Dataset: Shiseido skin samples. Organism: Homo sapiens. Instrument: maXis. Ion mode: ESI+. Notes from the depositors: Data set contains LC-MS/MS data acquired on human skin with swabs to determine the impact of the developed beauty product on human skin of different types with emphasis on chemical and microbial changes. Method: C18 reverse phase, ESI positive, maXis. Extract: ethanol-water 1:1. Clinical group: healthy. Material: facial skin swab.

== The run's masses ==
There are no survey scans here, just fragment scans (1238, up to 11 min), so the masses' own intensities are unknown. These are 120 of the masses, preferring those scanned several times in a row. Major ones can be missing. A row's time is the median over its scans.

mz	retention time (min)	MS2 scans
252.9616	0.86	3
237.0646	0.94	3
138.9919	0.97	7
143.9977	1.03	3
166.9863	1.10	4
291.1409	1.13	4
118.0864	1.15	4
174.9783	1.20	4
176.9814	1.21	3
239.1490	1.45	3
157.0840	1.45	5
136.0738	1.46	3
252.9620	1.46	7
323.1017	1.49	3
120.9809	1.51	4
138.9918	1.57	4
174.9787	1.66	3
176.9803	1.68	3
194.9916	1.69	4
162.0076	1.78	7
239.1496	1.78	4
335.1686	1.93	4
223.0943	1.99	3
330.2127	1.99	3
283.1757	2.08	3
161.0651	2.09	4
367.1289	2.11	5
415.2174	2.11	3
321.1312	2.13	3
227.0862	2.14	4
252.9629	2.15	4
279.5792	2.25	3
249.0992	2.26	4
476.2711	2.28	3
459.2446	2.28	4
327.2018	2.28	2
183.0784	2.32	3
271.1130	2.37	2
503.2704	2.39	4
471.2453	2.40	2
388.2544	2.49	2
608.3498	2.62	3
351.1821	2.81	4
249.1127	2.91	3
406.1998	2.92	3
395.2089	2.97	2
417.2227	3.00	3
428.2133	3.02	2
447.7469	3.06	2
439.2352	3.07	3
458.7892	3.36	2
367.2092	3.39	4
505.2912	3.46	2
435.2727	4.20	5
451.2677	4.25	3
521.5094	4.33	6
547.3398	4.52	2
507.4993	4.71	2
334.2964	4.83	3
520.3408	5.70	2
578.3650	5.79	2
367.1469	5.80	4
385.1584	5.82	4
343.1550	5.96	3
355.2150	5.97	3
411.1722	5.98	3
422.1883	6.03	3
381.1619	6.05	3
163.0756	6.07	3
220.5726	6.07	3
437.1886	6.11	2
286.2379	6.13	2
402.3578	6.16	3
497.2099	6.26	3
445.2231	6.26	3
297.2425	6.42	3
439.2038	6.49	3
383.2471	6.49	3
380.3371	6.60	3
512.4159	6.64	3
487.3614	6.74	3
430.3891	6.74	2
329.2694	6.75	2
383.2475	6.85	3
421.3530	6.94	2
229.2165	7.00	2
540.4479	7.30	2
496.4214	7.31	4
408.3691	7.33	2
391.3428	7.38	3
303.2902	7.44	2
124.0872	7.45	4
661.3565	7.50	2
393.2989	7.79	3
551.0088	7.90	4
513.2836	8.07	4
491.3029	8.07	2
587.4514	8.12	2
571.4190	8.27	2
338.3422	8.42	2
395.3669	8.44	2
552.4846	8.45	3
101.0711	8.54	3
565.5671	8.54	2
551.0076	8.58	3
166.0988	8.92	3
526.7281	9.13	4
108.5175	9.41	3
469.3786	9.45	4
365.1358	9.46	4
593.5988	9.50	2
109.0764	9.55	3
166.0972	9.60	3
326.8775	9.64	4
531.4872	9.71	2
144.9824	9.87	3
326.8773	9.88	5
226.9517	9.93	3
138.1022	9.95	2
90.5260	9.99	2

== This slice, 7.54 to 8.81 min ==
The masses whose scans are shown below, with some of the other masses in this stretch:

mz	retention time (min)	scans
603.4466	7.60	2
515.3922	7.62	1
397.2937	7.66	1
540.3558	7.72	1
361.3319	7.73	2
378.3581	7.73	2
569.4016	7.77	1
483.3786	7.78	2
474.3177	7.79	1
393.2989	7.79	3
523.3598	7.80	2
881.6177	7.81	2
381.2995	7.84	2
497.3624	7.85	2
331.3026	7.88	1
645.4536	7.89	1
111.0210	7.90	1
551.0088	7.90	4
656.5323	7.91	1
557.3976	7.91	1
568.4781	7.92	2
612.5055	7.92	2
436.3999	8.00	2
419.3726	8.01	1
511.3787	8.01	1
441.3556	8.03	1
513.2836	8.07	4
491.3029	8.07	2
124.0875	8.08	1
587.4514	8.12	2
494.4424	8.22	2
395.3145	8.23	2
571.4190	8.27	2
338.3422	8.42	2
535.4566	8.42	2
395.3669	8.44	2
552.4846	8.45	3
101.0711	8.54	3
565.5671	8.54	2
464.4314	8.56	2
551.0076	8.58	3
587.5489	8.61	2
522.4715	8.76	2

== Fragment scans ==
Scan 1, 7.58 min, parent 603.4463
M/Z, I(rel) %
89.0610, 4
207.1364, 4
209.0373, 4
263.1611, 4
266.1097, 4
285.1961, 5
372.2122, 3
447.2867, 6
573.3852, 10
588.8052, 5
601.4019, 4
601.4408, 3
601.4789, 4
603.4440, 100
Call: Low-mass fragments fit 89.0610 C4H9O2+.

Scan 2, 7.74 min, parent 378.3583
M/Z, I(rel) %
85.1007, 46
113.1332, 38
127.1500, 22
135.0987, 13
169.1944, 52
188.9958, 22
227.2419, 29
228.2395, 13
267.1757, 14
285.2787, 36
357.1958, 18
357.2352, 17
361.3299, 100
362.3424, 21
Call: Losses from the precursor: NH3 to 361.3299. Low-mass fragments fit 169.1944 C12H25+, 127.1500 C9H19+, 113.1332 C8H17+, 85.1007 C6H13+.

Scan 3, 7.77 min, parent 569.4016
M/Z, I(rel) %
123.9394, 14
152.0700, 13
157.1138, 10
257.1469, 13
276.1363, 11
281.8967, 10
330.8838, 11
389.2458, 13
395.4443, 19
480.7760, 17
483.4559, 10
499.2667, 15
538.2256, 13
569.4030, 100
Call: Composition C30H58NaO8+; not identified further. Another ion of the same compound would help confirm this. Some main peaks are unassigned, so the spectrum may be mixed.

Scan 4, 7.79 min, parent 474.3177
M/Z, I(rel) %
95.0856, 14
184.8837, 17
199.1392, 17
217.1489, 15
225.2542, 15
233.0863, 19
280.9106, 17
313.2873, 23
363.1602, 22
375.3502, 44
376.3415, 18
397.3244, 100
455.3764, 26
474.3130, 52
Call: Losses from the precursor: H3PO4 to 376.3415.

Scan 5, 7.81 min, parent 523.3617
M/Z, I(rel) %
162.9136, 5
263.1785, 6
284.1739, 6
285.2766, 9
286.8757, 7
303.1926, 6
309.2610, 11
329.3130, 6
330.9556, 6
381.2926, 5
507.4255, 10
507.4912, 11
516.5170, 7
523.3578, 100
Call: Composition C28H52NaO7+; not identified further. Another ion of the same compound would help confirm this.

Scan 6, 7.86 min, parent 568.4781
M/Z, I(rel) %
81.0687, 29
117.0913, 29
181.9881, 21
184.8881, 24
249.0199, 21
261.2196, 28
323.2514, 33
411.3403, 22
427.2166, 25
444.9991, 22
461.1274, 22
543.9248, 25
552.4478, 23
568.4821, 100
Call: Composition C30H66NO8+; not identified further. A better scan would help confirm this. Some main peaks are unassigned, so the spectrum may be mixed.

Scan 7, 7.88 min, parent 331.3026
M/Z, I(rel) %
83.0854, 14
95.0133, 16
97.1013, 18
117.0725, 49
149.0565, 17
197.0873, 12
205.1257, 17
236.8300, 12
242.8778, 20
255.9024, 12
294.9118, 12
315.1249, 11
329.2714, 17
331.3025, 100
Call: Low-mass fragments fit 97.1013 C7H13+, 95.0133 C5H3O2+, 83.0854 C6H11+.

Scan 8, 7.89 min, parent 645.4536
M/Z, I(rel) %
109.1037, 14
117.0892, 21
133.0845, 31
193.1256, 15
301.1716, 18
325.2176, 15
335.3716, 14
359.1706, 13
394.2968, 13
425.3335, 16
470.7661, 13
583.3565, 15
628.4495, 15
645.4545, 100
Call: Tentative composition C33H66NaO10+. Another ion of the same compound would help confirm this.

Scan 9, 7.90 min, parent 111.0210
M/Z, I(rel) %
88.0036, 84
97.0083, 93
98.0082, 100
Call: Tentative composition C2H8O3P+. A better scan would help confirm this. Some main peaks are unassigned, so the spectrum may be mixed.

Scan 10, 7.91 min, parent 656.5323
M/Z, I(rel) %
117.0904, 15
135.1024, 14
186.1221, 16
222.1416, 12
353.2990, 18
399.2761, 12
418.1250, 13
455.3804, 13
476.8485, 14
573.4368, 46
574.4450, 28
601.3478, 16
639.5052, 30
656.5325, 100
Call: Composition C34H74NO10+; not identified further. A better scan would help confirm this.

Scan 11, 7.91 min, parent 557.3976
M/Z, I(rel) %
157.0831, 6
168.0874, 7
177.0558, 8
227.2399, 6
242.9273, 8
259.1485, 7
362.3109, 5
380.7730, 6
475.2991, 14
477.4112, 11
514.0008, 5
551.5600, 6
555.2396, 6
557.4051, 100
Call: Tentative composition C29H58NaO8+. Another ion of the same compound would help confirm this.

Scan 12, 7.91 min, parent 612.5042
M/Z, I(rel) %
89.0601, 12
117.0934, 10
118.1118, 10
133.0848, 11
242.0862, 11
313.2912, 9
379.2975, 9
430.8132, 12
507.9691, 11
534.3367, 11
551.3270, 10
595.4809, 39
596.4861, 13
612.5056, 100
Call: Tentative composition C32H70NO9+. A better scan would help confirm this.

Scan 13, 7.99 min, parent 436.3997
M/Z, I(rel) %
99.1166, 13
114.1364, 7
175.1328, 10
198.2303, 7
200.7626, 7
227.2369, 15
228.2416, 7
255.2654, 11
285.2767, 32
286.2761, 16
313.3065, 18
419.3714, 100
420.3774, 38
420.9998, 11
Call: Tentatively 2-[2-[2-(2-hexadecoxyethoxy)ethoxy]ethoxy]ethanol, CCCCCCCCCCCCCCCCOCCOCCOCCOCCO or a related isomer (C24H50O5, [M+NH4]+). A better scan would help confirm this.
Fragment ions:
- 99.1166 C7H15+
- 175.1328 C9H19O3+
- 227.2369 C15H31O+
- 419.3714 C24H51O5+ loss of NH3

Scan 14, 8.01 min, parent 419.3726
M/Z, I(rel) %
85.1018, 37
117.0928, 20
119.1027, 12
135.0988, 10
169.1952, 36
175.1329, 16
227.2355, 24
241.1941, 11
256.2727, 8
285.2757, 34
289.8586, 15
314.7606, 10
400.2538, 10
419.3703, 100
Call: Appears at about the same time as scan 13, and the two masses fit one molecule, C24H50O5, as [M+NH4]+ there and [M+H]+ here. The ion is then C24H51O5+.

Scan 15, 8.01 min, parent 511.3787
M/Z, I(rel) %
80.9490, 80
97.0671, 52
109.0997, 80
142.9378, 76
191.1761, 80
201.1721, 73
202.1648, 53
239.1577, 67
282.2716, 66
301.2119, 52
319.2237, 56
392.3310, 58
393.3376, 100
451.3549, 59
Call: Tentative composition C33H51O4+. A better scan would help confirm this. Some main peaks are unassigned, so the spectrum may be mixed.

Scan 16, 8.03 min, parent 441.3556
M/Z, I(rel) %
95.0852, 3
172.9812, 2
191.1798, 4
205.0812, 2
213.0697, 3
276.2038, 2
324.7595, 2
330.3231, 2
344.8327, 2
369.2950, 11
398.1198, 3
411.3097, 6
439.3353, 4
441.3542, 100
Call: Comes out with scan 13, and together they fit one molecule, C24H50O5, as [M+NH4]+ there and [M+Na]+ here. So this ion is probably C24H50NaO5+.

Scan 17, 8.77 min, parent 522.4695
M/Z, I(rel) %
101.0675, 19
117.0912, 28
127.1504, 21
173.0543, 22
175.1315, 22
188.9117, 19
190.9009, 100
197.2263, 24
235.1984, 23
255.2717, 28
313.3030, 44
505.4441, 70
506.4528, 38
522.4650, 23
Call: Losses from the precursor: NH3 to 505.4441. Low-mass fragments fit 173.0543 C6H9N2O4+.

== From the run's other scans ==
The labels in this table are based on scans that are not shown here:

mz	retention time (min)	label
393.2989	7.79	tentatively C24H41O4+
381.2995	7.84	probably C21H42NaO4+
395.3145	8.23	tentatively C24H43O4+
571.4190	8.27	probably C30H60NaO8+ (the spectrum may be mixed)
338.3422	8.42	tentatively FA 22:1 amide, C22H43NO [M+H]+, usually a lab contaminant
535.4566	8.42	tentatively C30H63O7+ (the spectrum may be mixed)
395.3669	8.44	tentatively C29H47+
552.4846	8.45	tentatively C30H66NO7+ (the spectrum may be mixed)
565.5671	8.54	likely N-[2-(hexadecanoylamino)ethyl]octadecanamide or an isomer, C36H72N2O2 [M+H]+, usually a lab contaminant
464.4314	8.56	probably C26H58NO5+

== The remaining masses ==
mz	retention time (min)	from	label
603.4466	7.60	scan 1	unlabelled
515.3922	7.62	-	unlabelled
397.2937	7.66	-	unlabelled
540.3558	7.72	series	likely an ethoxylated polymer, in a series 44.026 Da apart in neutral mass
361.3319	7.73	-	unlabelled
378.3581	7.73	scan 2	unlabelled
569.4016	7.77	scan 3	probably C30H58NaO8+ (the spectrum may be mixed)
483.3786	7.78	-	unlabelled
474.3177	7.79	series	likely an ethoxylated polymer, in a series 44.026 Da apart in neutral mass
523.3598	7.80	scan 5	probably C28H52NaO7+
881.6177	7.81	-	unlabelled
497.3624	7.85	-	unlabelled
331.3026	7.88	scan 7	unlabelled
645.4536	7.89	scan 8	tentatively C33H66NaO10+
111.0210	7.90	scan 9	tentatively C2H8O3P+ (the spectrum may be mixed)
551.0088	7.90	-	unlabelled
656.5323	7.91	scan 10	probably C34H74NO10+
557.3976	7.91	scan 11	tentatively C29H58NaO8+
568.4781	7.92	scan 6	probably C30H66NO8+ (the spectrum may be mixed)
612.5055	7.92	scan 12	tentatively C32H70NO9+
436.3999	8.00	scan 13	tentatively 2-[2-[2-(2-hexadecoxyethoxy)ethoxy]ethoxy]ethanol or an isomer, C24H50O5 [M+NH4]+, usually a lab contaminant
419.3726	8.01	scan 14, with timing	probably [M+H]+ of the molecule that gives 436.3999 (C24H50O5), usually a lab contaminant
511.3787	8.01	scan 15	tentatively C33H51O4+ (the spectrum may be mixed)
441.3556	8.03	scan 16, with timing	probably [M+Na]+ of the molecule that gives 436.3999 (C24H50O5), usually a lab contaminant
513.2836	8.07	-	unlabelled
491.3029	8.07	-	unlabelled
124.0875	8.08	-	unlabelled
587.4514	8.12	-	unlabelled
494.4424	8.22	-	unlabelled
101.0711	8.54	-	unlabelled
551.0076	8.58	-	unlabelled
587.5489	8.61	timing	probably [M+Na]+ of the molecule that gives 565.5671 (likely N-[2-(hexadecanoylamino)ethyl]octadecanamide or an isomer), usually a lab contaminant
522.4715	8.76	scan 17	unlabelled

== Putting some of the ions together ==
- At 8.00 min, 3 masses probably come from one molecule, tentatively 2-[2-[2-(2-hexadecoxyethoxy)ethoxy]ethoxy]ethanol or an isomer (C24H50O5), usually a lab contaminant: 436.3999 [M+NH4]+, 419.3726 [M+H]+ and 441.3556 [M+Na]+.
- At 8.54 min, 2 masses probably come from one molecule, likely N-[2-(hexadecanoylamino)ethyl]octadecanamide or an isomer (C36H72N2O2), usually a lab contaminant: 565.5671 [M+H]+ and 587.5489 [M+Na]+.